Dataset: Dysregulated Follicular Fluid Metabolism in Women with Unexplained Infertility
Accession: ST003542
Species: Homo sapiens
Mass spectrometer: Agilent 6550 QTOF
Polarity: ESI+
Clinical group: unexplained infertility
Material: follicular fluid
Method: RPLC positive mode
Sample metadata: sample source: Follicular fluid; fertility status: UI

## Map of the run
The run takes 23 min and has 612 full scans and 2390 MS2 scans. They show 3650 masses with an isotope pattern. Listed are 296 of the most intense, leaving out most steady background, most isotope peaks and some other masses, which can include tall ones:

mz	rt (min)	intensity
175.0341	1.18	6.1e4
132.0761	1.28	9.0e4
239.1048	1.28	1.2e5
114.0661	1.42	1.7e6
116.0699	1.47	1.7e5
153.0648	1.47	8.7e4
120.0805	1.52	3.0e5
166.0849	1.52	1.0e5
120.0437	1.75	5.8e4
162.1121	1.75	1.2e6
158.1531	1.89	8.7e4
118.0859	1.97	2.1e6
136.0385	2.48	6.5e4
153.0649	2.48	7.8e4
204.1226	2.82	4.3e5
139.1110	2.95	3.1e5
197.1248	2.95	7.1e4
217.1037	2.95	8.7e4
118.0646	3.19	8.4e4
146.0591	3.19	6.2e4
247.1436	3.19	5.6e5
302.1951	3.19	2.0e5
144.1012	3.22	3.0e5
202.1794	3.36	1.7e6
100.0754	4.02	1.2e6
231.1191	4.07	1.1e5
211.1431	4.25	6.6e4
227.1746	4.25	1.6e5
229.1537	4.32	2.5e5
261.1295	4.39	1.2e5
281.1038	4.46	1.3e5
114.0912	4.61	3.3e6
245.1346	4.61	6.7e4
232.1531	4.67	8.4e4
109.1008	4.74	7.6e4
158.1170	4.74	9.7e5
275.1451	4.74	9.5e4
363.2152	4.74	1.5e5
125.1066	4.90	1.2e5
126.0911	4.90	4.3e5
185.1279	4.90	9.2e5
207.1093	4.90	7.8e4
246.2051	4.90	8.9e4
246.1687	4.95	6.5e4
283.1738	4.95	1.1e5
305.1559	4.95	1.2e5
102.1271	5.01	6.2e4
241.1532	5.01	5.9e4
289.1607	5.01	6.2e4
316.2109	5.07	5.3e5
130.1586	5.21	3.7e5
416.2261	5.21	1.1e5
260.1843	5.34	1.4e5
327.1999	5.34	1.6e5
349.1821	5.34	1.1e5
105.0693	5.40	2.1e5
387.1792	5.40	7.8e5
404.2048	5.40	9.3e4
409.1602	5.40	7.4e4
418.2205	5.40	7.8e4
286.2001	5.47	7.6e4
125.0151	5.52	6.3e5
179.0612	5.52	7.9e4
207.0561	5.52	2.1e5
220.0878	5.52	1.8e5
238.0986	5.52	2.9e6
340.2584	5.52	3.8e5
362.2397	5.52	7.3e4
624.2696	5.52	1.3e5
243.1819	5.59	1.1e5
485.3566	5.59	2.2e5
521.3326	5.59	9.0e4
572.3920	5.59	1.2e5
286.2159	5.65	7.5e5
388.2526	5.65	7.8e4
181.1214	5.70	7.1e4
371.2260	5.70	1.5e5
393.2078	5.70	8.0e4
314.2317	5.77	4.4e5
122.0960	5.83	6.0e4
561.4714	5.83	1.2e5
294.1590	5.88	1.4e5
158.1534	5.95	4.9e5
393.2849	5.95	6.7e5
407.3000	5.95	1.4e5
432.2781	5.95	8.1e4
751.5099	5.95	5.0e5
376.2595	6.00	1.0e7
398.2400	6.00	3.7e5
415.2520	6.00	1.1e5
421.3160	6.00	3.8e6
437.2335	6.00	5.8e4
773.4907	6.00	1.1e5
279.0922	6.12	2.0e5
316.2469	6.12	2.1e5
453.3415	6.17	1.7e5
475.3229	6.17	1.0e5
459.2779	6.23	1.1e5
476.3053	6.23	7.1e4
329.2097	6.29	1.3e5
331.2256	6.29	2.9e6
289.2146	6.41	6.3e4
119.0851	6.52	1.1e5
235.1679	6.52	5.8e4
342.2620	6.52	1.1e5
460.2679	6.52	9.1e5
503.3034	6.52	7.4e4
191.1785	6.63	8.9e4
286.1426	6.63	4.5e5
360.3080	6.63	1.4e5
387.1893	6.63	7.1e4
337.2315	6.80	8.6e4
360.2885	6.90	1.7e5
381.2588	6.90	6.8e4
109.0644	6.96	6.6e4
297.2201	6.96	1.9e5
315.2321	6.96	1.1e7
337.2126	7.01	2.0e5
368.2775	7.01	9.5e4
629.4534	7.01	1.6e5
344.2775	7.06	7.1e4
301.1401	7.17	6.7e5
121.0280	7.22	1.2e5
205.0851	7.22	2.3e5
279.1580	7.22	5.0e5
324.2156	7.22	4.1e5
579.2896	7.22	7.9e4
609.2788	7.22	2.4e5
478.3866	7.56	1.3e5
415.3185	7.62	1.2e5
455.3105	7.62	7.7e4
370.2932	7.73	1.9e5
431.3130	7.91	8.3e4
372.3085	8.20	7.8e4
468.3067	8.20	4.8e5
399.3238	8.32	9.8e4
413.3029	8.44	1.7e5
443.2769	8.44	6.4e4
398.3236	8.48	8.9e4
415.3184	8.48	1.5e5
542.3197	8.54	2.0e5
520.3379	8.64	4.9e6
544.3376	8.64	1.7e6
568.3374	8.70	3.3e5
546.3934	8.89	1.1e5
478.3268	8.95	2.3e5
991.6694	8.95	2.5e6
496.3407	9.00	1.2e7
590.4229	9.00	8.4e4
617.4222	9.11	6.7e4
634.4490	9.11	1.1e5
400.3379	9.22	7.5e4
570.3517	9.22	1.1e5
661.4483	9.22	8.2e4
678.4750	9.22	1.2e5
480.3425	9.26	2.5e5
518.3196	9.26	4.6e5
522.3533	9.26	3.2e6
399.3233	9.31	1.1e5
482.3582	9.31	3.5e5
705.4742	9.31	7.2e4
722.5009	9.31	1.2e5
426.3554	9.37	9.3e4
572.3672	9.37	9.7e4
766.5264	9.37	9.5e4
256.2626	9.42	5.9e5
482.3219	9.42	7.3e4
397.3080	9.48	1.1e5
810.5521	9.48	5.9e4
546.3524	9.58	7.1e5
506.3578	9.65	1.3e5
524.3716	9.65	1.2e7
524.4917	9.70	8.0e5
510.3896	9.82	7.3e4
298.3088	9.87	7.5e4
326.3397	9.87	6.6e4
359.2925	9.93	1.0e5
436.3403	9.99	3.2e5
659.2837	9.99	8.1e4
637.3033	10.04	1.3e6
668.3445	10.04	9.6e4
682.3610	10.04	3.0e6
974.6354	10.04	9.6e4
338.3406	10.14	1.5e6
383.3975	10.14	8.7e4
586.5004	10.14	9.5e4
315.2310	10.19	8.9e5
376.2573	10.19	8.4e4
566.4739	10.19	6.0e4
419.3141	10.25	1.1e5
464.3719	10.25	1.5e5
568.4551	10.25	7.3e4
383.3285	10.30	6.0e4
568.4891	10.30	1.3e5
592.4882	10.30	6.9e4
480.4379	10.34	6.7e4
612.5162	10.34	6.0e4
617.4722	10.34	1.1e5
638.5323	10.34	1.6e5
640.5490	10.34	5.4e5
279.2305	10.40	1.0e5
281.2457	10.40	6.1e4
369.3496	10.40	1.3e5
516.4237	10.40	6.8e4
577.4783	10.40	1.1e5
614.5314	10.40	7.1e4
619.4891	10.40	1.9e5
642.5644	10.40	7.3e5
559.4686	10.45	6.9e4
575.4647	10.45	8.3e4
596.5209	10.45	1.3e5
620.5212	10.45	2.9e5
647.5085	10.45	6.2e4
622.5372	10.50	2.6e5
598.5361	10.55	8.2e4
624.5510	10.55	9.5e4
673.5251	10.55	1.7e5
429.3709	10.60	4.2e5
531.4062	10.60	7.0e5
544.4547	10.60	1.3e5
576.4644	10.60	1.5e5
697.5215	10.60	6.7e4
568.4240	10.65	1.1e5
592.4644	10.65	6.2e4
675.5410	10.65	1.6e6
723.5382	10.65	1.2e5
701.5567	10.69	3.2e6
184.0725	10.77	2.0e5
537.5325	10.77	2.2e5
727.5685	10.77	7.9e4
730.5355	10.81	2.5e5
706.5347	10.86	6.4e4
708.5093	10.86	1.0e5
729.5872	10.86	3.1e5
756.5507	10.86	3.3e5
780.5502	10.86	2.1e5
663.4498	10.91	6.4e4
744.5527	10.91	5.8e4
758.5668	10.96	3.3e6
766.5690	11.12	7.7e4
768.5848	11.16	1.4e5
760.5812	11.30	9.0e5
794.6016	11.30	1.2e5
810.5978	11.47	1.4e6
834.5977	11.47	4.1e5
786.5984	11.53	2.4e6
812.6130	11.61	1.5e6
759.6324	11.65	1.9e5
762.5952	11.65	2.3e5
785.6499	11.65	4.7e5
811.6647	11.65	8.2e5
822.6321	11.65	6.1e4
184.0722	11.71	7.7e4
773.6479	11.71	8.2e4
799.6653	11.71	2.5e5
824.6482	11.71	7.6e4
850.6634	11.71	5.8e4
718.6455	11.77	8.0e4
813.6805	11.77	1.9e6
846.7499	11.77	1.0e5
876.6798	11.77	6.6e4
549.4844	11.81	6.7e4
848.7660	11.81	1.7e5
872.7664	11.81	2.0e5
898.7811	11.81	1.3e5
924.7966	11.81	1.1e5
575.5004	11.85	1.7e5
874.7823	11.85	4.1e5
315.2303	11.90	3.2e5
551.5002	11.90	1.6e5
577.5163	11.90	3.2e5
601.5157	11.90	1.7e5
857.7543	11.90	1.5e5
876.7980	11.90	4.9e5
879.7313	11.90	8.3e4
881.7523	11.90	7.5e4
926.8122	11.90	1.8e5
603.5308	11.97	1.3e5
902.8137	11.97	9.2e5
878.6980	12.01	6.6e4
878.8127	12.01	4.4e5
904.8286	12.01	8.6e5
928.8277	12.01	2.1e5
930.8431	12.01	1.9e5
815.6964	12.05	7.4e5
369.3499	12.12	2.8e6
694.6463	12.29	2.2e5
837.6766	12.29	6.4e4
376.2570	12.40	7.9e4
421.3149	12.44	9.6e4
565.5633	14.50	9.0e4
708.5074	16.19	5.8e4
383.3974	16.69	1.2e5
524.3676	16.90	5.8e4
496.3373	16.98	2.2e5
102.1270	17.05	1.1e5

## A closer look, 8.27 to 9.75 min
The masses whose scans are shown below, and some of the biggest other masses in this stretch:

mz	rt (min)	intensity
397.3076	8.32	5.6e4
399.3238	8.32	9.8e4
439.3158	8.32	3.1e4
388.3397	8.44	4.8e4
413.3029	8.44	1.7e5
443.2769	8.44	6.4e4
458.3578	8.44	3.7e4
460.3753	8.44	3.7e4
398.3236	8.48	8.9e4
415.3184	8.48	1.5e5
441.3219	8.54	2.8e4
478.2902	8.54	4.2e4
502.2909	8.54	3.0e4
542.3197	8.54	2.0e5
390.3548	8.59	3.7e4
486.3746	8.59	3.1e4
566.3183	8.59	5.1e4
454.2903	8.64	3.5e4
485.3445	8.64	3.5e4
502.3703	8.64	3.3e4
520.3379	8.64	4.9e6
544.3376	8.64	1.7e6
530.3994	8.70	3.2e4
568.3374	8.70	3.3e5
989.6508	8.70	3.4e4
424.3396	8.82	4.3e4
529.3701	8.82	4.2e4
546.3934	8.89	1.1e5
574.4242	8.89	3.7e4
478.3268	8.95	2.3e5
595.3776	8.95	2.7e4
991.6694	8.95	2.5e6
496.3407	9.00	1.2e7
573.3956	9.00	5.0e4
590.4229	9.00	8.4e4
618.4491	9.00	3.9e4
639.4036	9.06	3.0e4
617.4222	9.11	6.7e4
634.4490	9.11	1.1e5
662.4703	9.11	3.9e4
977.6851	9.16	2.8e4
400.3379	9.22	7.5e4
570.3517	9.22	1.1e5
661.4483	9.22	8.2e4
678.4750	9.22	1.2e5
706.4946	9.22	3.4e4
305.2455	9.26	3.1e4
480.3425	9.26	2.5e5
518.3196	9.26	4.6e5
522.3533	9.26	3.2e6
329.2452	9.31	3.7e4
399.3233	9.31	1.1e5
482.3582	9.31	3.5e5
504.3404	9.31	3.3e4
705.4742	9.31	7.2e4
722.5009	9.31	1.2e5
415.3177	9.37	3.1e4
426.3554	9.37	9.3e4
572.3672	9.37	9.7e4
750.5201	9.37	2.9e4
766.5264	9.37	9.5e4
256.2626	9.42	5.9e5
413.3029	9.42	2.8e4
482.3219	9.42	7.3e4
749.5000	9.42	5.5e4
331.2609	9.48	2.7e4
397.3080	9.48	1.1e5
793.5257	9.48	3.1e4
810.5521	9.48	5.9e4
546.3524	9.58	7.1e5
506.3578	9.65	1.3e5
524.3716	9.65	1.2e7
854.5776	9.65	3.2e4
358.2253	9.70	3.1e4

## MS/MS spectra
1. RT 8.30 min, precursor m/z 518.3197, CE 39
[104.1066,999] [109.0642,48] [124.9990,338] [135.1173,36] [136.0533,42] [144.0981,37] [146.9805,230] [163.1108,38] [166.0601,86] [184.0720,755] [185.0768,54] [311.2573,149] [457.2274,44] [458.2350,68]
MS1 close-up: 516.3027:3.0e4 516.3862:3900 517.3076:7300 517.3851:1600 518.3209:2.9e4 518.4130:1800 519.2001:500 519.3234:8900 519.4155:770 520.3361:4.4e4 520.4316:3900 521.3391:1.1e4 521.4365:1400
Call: Tentatively the lipid LPC 16:0 (C24H50NO7P, [M+Na]+). Another ion of the same compound would help confirm this. Estimated probability 0.62.
Fragment ions: 311.2573 C19H35O3+ | 146.9805 C2H5NaO4P+ | 109.0642 C7H9O+ | 104.1066 C5H14NO+

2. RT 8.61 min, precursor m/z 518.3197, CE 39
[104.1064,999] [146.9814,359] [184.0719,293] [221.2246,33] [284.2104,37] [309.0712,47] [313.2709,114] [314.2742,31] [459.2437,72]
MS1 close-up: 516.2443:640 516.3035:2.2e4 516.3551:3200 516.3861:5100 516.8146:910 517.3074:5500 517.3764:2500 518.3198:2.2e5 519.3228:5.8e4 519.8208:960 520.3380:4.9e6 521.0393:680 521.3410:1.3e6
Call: [M+Na]+ of LPC 16:0, C24H50NO7P. Estimated probability 0.93.
Fragment ions: 459.2437 C21H41NaO7P+ | 313.2709 C19H37O3+ | 146.9814 C2H5NaO4P+ | 104.1064 C5H14NO+

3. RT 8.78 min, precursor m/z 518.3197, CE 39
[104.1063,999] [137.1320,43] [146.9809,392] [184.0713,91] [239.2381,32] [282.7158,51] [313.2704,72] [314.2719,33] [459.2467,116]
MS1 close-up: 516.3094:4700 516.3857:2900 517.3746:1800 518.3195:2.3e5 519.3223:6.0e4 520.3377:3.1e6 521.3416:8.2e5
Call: [M+Na]+ of LPC 16:0, C24H50NO7P. Estimated probability 0.93.
Fragment ions: 459.2467 C21H41NaO7P+ | 313.2704 C19H37O3+ | 146.9809 C2H5NaO4P+ | 137.1320 C10H17+ | 104.1063 C5H14NO+

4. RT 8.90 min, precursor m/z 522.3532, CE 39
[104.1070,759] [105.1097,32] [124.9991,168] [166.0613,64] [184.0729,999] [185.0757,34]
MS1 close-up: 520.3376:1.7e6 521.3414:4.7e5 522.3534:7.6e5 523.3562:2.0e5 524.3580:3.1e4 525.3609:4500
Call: [M+H]+ of LPC 18:1, C26H52NO7P (rule-based lipid annotation).
Fragment ions: 184.0729 C5H15NO4P+ | 166.0613 C5H13NO3P+ | 124.9991 C2H6O4P+ | 104.1070 C5H14NO+

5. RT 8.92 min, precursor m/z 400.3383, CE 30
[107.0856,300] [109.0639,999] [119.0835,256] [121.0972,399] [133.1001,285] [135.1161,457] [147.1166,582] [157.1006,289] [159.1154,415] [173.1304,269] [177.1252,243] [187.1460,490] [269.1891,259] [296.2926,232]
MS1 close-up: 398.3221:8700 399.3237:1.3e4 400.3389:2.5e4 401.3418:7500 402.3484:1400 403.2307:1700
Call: Tentative composition C23H46NO4+. A better scan would help confirm this. Estimated probability 0.81.
Fragment ions: 296.2926 C19H38NO+ | 159.1154 C12H15+ | 157.1006 C12H13+ | 147.1166 C11H15+ | 135.1161 C10H15+ | 133.1001 C10H13+ | 109.0639 C7H9O+ | 107.0856 C8H11+

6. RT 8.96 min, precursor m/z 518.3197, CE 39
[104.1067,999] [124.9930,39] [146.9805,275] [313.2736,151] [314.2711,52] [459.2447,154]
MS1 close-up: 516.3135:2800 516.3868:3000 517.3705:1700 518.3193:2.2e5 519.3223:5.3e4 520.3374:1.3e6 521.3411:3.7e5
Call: Tentative: LPC 16:0 (C24H50NO7P, [M+Na]+).
Fragment ions: 459.2447 C21H41NaO7P+ | 146.9805 C2H5NaO4P+ | 104.1067 C5H14NO+

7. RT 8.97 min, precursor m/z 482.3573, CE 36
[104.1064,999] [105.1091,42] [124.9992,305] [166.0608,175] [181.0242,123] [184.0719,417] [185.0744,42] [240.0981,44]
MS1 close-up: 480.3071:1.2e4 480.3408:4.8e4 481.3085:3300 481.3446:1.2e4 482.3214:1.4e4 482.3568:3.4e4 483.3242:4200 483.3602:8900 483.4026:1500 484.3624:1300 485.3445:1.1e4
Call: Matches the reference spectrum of LPC O-16:0: C24H52NO6P, ion [M+H]+. The spectrum gives chain length, not branching or attachment site.
Fragment ions: 240.0981 C8H19NO5P+ | 184.0719 C5H15NO4P+ | 181.0242 C5H10O5P+ | 124.9992 C2H6O4P+ | 104.1064 C5H14NO+

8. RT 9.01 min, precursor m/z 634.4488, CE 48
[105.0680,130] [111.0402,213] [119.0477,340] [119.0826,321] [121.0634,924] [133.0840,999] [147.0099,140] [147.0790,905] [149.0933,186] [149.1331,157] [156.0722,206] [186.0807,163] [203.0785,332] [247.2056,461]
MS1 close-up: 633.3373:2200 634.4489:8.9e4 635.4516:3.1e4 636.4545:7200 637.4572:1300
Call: Ion formula C33H64NO10+; adduct and structure open. A better scan would help confirm this.

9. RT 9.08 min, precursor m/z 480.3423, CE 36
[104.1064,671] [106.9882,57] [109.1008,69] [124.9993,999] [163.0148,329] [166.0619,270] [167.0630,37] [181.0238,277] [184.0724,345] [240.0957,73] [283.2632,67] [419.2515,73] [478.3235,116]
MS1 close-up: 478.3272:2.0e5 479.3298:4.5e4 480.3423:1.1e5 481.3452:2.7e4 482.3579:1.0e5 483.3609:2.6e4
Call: Level 3: C24H50NO6P | [M+H]+ | LPC O-16:1 or isomer. The chain is known only by its carbons and double bonds.
Fragment ions: 184.0724 C5H15NO4P+ | 166.0619 C5H13NO3P+ | 124.9993 C2H6O4P+ | 104.1064 C5H14NO+

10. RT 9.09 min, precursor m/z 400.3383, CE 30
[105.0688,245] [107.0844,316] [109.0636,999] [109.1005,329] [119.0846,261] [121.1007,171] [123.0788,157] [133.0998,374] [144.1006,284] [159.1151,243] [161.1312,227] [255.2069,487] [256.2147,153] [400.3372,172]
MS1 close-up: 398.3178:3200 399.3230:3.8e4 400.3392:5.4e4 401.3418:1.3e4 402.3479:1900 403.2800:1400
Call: Tentative composition C23H46NO4+. A better scan would help confirm this. Estimated probability 0.80.
Fragment ions: 400.3372 precursor | 161.1312 C12H17+ | 159.1151 C12H15+ | 144.1006 C7H14NO2+ | 133.0998 C10H13+ | 123.0788 C8H11O+ | 121.1007 C9H13+ | 119.0846 C9H11+ | 109.1005 C8H13+ | 109.0636 C7H9O+ | 107.0844 C8H11+ | 105.0688 C8H9+

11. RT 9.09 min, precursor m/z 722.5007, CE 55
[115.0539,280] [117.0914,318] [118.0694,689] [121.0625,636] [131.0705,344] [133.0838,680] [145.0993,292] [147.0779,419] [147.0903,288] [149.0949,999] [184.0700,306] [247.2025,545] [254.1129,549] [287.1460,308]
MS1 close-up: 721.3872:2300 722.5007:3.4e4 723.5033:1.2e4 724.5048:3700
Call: Low-mass fragments fit 147.0903 C9H11N2+, 115.0539 C9H7+.

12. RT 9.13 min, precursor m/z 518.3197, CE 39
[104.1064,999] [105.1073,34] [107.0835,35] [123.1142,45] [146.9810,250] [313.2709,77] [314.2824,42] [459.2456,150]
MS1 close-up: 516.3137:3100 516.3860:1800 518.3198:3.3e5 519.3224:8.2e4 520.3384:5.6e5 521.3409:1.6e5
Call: [M+Na]+ of LPC 16:0, C24H50NO7P; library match, given at the level the spectrum supports. Branching and the place of the chain on the backbone are not determined.
Fragment ions: 459.2456 C21H41NaO7P+ | 314.2824 C22H36N+ | 313.2709 C19H37O3+ | 146.9810 C2H5NaO4P+ | 104.1064 C5H14NO+

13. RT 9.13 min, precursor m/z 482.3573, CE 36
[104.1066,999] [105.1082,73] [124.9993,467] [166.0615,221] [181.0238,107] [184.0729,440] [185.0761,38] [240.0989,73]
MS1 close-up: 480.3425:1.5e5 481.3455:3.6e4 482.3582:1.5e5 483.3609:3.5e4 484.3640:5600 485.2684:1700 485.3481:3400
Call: C24H52NO6P, seen as [M+H]+: LPC O-16:0.
Fragment ions: 240.0989 C8H19NO5P+ | 184.0729 C5H15NO4P+ | 124.9993 C2H6O4P+ | 104.1066 C5H14NO+

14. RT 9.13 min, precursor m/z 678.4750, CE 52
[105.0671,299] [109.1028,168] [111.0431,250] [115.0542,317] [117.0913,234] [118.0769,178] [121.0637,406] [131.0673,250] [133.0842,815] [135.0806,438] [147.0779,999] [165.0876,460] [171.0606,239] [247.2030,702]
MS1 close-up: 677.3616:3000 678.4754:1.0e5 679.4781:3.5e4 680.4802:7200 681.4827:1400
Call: Low-mass fragments fit 115.0542 C9H7+.

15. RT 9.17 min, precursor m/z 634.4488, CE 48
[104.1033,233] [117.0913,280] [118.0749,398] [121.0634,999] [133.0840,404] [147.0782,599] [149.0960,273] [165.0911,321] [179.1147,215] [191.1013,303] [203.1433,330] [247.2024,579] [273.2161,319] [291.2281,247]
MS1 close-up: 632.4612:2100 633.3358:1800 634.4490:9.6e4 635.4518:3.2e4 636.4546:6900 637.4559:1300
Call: Tentative composition C33H64NO10+. A better scan would help confirm this. Some main peaks are unassigned, so the spectrum may be mixed.

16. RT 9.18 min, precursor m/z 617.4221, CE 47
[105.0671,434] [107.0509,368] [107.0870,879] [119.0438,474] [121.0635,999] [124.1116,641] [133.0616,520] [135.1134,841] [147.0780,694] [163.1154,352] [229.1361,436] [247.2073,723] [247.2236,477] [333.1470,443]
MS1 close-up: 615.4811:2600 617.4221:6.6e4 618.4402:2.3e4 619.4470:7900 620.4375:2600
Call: Tentative composition C33H61O10+. Another ion of the same compound would help confirm this. Some main peaks are unassigned, so the spectrum may be mixed.

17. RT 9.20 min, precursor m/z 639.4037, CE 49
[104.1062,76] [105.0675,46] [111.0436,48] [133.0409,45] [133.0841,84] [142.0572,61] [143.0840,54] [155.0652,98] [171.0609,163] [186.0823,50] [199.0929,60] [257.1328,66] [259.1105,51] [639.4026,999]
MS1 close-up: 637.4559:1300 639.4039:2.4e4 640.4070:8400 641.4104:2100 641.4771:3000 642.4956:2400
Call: Tentatively Nonoxynol-9, CCCCCCCCCc1ccc(OCCOCCOCCOCCOCCOCCOCCOCCOCCO)cc1 or a related isomer (C33H60O10, [M+Na]+). Another ion of the same compound would help confirm this. Estimated probability 0.56.
Fragment ions: 639.4026 precursor | 259.1105 C19H15O+ | 199.0929 C8H16NaO4+ | 171.0609 C6H12NaO4+ | 143.0840 C11H11+ | 111.0436 C6H7O2+

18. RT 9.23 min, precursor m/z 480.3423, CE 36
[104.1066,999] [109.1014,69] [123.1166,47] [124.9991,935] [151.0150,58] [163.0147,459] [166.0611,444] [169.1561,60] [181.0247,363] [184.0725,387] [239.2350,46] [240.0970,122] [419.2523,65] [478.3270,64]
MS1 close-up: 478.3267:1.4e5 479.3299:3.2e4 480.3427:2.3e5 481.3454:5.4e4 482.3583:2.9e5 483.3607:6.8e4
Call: [M+H]+ of C24H50NO6P. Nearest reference: LPC O-16:1; the fit is partial. The chain is known only by its carbons and double bonds.
Fragment ions: 184.0725 C5H15NO4P+ | 181.0247 C5H10O5P+ | 166.0611 C5H13NO3P+ | 124.9991 C2H6O4P+ | 104.1066 C5H14NO+

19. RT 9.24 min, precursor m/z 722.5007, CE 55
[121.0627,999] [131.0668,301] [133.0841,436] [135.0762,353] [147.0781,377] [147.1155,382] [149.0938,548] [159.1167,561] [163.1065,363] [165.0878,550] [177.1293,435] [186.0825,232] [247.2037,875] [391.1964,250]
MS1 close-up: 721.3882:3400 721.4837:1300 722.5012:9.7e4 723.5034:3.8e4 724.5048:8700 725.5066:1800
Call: Tentative composition C37H72NO12+. A better scan would help confirm this. Some main peaks are unassigned, so the spectrum may be mixed.

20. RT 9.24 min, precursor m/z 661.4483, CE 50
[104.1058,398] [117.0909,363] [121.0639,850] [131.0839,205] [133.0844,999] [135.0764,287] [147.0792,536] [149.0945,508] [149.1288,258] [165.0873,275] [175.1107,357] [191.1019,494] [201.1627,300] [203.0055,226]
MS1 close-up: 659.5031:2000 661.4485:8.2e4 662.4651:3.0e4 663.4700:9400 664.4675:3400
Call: Tentative composition C35H65O11+. Estimated probability 0.62.
Fragment ions: 201.1627 C15H21+ | 175.1107 C12H15O+ | 149.0945 C10H13O+ | 147.0792 C10H11O+ | 133.0844 C6H13O3+ | 131.0839 C10H11+ | 121.0639 C8H9O+ | 117.0909 C6H13O2+
Possible structures for C35H64O11 [M+H]+ (probability): CCCCCCCCCc1ccc(OCCOCCOCCOCCOCCOCCOCCOCCOCCOCCO)cc1: 0.14 | CCCCCCCCCc1ccccc1OCCOCCOCCOCCOCCOCCOCCOCCOCCOCCO: 0.07 | CC(C)CC(C)CC(C)c1ccc(OCCOCCOCCOCCOCCOCCOCCOCCOCCOCCO)cc1: 0.05 | CCC(C)CCC(CC)c1ccc(OCCOCCOCCOCCOCCOCCOCCOCCOCCOCCO)cc1: 0.04 | CCC(C)C(CC)C(C)c1ccccc1OCCOCCOCCOCCOCCOCCOCCOCCOCCOCCO: 0.03 | something else: 0.67

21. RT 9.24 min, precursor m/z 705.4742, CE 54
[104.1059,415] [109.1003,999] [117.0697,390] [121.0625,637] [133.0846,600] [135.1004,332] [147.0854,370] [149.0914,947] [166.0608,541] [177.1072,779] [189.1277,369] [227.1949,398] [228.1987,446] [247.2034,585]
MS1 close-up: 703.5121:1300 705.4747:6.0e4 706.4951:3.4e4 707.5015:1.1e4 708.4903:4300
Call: Tentative composition C37H69O12+. Another ion of the same compound would help confirm this. Some main peaks are unassigned, so the spectrum may be mixed.

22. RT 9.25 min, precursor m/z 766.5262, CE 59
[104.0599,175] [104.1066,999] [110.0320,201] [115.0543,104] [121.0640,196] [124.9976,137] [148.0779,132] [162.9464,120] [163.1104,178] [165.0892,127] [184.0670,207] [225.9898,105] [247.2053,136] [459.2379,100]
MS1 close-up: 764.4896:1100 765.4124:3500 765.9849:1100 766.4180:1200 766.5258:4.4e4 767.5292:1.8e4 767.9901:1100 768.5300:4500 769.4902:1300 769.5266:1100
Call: Low-mass fragments fit 121.0640 C8H9O+, 115.0543 C9H7+, 104.1066 C5H14NO+. Often a marker: 104.1066 (choline); isomers are possible.

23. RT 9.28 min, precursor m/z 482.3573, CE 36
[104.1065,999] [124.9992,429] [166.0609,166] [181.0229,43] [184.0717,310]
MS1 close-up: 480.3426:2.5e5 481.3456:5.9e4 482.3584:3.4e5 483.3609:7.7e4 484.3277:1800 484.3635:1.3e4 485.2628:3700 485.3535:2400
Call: Probably LPC O-16:0, C24H52NO6P, as [M+H]+. Estimated probability 0.88.
Fragment ions: 184.0717 C5H15NO4P+ | 166.0609 C5H13NO3P+ | 124.9992 C2H6O4P+ | 104.1065 C5H14NO+

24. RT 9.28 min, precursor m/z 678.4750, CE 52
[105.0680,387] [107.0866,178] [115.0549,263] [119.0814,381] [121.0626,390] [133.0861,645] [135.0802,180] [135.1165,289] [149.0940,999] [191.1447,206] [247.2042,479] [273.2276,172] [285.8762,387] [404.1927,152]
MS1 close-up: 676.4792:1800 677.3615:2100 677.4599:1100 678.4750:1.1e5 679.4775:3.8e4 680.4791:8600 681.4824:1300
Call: Low-mass fragments fit 135.1165 C10H15+, 135.0802 C9H11O+.

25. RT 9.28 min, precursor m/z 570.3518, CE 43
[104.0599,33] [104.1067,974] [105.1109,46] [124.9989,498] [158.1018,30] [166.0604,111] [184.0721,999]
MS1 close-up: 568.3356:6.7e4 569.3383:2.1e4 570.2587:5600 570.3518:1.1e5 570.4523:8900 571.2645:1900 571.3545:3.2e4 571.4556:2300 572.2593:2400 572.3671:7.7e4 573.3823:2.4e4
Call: LPC 22:5, C30H52NO7P, [M+H]+; lysophosphatidylcholine by its class-specific fragments.
Fragment ions: 184.0721 C5H15NO4P+ | 124.9989 C2H6O4P+ | 104.1067 C5H14NO+

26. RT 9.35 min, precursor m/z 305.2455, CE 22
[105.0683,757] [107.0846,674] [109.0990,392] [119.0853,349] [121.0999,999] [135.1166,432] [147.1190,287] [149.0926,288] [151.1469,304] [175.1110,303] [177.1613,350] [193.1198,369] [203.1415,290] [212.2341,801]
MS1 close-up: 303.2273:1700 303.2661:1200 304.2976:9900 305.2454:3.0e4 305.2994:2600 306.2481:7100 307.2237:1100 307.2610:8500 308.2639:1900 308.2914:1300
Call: Ion formula C20H33O2+; adduct and structure open.

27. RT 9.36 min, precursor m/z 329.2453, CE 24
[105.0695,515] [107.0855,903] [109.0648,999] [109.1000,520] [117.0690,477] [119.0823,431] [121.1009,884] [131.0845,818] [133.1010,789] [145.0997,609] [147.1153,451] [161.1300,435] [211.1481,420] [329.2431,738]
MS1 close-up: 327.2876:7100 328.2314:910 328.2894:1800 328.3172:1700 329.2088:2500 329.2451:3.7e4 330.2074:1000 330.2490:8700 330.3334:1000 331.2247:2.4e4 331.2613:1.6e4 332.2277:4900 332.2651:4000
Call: Tentative formulas, best first: C22H33O2+ 0.62. Assuming C22H33O2+: fragment formulas: 147.1153 C11H15+, 145.0997 C11H13+, 133.1010 C10H13+, 131.0845 C10H11+, 121.1009 C9H13+, 117.0690 C9H9+, 109.1000 C8H13+, 109.0648 C7H9O+, 107.0855 C8H11+, 105.0695 C8H9+.

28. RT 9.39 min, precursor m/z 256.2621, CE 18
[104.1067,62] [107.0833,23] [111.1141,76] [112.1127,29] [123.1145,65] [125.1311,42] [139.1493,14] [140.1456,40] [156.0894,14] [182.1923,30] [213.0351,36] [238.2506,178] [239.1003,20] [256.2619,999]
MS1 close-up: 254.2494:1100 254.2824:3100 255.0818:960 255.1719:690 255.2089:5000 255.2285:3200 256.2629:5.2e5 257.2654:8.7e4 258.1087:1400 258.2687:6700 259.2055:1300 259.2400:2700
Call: Ion formula C16H34NO+; adduct and structure open. May be an in-source fragment.

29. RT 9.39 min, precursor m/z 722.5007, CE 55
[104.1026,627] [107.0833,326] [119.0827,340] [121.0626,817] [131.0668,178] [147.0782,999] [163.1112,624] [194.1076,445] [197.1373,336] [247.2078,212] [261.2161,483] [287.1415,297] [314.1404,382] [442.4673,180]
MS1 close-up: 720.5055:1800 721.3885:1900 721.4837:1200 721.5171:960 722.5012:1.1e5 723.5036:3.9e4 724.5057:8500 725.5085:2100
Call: Low-mass fragments fit 163.1112 C11H15O+.

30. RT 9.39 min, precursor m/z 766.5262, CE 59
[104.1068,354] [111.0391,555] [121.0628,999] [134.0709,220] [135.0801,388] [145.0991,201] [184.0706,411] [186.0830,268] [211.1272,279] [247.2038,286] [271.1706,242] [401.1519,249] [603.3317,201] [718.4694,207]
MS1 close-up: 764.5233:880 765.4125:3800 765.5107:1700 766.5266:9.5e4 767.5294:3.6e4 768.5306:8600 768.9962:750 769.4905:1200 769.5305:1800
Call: Low-mass fragments fit 135.0801 C9H11O+, 104.1068 C5H14NO+. Often a marker: 104.1068 (choline); isomers are possible.

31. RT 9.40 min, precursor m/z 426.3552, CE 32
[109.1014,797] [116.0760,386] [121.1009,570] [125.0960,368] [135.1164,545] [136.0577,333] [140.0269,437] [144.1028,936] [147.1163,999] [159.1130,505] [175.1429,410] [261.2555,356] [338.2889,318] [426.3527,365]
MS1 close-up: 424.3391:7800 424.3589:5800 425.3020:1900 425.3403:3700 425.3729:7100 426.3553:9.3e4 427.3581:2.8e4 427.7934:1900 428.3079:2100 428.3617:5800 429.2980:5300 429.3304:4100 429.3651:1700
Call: Tentative composition C25H48NO4+.

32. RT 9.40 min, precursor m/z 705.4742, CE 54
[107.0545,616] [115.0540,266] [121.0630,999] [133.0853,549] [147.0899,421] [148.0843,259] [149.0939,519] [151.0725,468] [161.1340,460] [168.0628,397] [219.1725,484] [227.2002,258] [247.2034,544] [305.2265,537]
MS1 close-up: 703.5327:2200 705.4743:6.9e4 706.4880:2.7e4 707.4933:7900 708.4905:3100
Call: Low-mass fragments fit 133.0853 C6H13O3+, 115.0540 C9H7+. Often a marker: 133.0853 (polyethylene glycol unit); isomers are possible.

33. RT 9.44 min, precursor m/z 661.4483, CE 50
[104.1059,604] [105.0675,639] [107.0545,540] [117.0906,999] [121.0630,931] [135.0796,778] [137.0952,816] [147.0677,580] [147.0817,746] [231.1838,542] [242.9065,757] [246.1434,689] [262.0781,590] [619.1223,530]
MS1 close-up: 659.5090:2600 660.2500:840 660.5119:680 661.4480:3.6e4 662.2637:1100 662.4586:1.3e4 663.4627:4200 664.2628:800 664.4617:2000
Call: Low-mass fragments fit 137.0952 C9H13O+, 135.0796 C9H11O+, 117.0906 C6H13O2+, 104.1059 C5H14NO+. Often a marker: 104.1059 (choline); isomers are possible.

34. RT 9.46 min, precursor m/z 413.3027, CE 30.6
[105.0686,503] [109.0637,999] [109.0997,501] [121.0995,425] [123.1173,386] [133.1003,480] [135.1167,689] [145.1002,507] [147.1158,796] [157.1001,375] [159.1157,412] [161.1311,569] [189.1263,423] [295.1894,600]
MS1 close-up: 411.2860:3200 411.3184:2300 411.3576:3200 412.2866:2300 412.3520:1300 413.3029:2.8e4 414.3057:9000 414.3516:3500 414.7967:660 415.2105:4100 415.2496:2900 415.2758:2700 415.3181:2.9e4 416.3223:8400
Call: Tentative composition C27H41O3+. Estimated probability 0.87.
Fragment ions: 189.1263 C13H17O+ | 161.1311 C12H17+ | 159.1157 C12H15+ | 157.1001 C12H13+ | 147.1158 C11H15+ | 145.1002 C11H13+ | 135.1167 C10H15+ | 133.1003 C10H13+ | 121.0995 C9H13+ | 109.0997 C8H13+ | 109.0637 C7H9O+ | 105.0686 C8H9+
Possible structures for C27H40O3 [M+H]+ (probability): Calcipotriol, C=C1C(=CC=C2CCCC3(C)C2CCC3C(C)C=CC(O)C2CC2)CC(O)CC1O: 0.12 | C=C1C(=CC=C2CCCC3(C)C(C(C)CC=CC(C)(C)O)=CCC23)CC(O)CC1O: 0.04 | Valenciachrome, CC(C=CC=C(C)C1C=C2C(C)(C)CC(O)CC2(C)O1)=CC=CC=C(C)CCCO: 0.03 | COC(OC)C(C)=CC=CC=C(C)C=CC=C(C)C=CC1C(C)=CC(O)CC1(C)C: 0.03 | something else: 0.78

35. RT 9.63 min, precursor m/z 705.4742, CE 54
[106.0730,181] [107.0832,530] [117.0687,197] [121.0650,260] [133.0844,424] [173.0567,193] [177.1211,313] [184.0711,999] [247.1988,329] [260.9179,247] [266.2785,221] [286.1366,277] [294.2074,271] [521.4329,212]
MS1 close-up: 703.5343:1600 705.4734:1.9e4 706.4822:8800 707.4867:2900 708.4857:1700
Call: Low-mass fragments fit 117.0687 C9H9+.

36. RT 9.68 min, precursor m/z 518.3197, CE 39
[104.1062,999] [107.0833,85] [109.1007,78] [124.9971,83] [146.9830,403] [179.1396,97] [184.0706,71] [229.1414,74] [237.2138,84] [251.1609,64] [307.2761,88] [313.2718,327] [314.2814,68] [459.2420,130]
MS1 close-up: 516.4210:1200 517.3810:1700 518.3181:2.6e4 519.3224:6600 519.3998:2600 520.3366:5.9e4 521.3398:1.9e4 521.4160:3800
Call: [M+Na]+ of LPC 16:0, C24H50NO7P. Estimated probability 0.93.
Fragment ions: 313.2718 C19H37O3+ | 251.1609 C13H24NaO3+ | 229.1414 C12H21O4+ | 179.1396 C10H20NaO+ | 146.9830 C4H4O4P+ | 109.1007 C8H13+ | 104.1062 C5H14NO+

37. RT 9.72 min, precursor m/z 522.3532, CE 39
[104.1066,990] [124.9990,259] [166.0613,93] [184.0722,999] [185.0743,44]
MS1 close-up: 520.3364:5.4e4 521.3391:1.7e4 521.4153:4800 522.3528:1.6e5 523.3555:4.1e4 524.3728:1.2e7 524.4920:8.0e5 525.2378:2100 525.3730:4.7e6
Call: Level 3: LPC 18:1 | C26H52NO7P | [M+H]+. The chain is known only by its carbons and double bonds.
Fragment ions: 184.0722 C5H15NO4P+ | 166.0613 C5H13NO3P+ | 124.9990 C2H6O4P+ | 104.1066 C5H14NO+

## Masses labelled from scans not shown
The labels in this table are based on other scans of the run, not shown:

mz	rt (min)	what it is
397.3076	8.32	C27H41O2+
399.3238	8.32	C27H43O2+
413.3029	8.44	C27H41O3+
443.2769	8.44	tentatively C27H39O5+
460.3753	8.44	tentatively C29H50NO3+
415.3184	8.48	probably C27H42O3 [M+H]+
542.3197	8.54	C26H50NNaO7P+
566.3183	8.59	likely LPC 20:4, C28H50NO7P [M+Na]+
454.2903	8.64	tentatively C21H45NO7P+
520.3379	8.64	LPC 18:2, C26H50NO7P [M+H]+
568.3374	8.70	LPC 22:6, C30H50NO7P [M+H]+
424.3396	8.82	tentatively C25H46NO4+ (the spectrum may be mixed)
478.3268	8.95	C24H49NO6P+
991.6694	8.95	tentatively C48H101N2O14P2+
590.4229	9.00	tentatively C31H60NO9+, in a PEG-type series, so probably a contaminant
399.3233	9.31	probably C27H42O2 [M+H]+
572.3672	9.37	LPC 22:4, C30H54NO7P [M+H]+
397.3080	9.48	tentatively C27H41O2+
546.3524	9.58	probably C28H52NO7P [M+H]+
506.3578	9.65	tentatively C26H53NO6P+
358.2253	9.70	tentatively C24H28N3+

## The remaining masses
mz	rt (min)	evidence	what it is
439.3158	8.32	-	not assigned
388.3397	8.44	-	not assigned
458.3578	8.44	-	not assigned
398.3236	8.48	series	likely an ethoxylated polymer, one of a series with steps of C2H4O
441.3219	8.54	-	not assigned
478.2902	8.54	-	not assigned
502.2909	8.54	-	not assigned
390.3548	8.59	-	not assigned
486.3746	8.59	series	likely an ethoxylated polymer, one of a series with steps of C2H4O
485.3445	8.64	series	likely an ethoxylated polymer, one of a series with steps of C2H4O
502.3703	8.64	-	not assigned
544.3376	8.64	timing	probably [M+H]+ of the molecule that gives 566.3183 (likely LPC 20:4)
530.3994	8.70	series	likely an ethoxylated polymer, one of a series with steps of C2H4O
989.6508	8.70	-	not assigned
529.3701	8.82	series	likely an ethoxylated polymer, one of a series with steps of C2H4O
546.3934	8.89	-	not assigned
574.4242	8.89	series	likely an ethoxylated polymer, one of a series with steps of C2H4O
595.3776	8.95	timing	probably [M+Na]+ of the molecule that gives 590.4229 (tentatively C31H56O9), in a PEG-type series, so probably a contaminant
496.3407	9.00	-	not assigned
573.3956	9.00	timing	probably [M+H]+ of the molecule that gives 590.4229 (tentatively C31H56O9), in a PEG-type series, so probably a contaminant
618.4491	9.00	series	likely an ethoxylated polymer, one of a series with steps of C2H4O
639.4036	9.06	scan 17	tentatively Nonoxynol-9 or an isomer, C33H60O10 [M+Na]+, usually a lab contaminant
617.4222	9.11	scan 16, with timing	probably [M+H]+ of the molecule that gives 639.4036 (tentatively Nonoxynol-9 or an isomer), usually a lab contaminant
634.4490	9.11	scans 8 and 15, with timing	probably [M+NH4]+ of the molecule that gives 639.4036 (tentatively Nonoxynol-9 or an isomer), usually a lab contaminant
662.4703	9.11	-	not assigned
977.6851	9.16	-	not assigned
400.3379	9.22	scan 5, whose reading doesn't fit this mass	not assigned
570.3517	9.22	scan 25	LPC 22:5, C30H52NO7P [M+H]+
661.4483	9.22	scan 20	tentatively C35H65O11+, in a PEG-type series, so probably a contaminant
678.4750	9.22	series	likely an ethoxylated polymer, one of a series with steps of C2H4O
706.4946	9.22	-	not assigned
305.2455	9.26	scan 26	probably C20H33O2+
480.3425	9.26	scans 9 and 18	tentatively LPC O-16:1 or an isomer, C24H50NO6P [M+H]+
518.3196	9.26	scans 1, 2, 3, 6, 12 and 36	LPC 16:0, C24H50NO7P [M+Na]+
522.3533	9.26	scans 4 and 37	LPC 18:1, C26H52NO7P [M+H]+
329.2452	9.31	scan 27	not assigned
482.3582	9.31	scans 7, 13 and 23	putatively LPC O-16:0, C24H52NO6P [M+H]+
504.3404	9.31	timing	probably [M+Na]+ of the molecule that gives 482.3582 (putatively LPC O-16:0)
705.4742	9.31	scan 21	tentatively C37H69O12+ (the spectrum may be mixed), in a PEG-type series, so probably a contaminant
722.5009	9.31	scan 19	tentatively C37H72NO12+ (the spectrum may be mixed), in a PEG-type series, so probably a contaminant
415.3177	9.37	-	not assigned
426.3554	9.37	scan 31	tentatively C25H48NO4+
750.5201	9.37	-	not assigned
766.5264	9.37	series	likely an ethoxylated polymer, one of a series with steps of C2H4O
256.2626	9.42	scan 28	probably C16H34NO+
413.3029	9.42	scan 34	tentatively C27H41O3+
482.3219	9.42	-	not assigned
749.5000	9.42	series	likely an ethoxylated polymer, one of a series with steps of C2H4O
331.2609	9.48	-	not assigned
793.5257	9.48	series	likely an ethoxylated polymer, one of a series with steps of C2H4O
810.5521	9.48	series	likely an ethoxylated polymer, one of a series with steps of C2H4O
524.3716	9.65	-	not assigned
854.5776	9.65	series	likely an ethoxylated polymer, one of a series with steps of C2H4O

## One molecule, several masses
- At 8.59 min, 2 masses probably come from one molecule, likely LPC 20:4 (C28H50NO7P): 566.3183 [M+Na]+ and 544.3376 [M+H]+.
- At 9.00 min, 3 masses probably come from one molecule, C31H56O9, in a PEG-type series, so probably a contaminant: 590.4229 [M+NH4]+, 573.3956 [M+H]+ and 595.3776 [M+Na]+.
- At 9.06 min, 3 masses probably come from one molecule, tentatively Nonoxynol-9 or an isomer (C33H60O10), usually a lab contaminant: 639.4036 [M+Na]+, 617.4222 [M+H]+ and 634.4490 [M+NH4]+.
- At 9.31 min, 2 masses probably come from one molecule, putatively LPC O-16:0 (C24H52NO6P): 482.3582 [M+H]+ and 504.3404 [M+Na]+.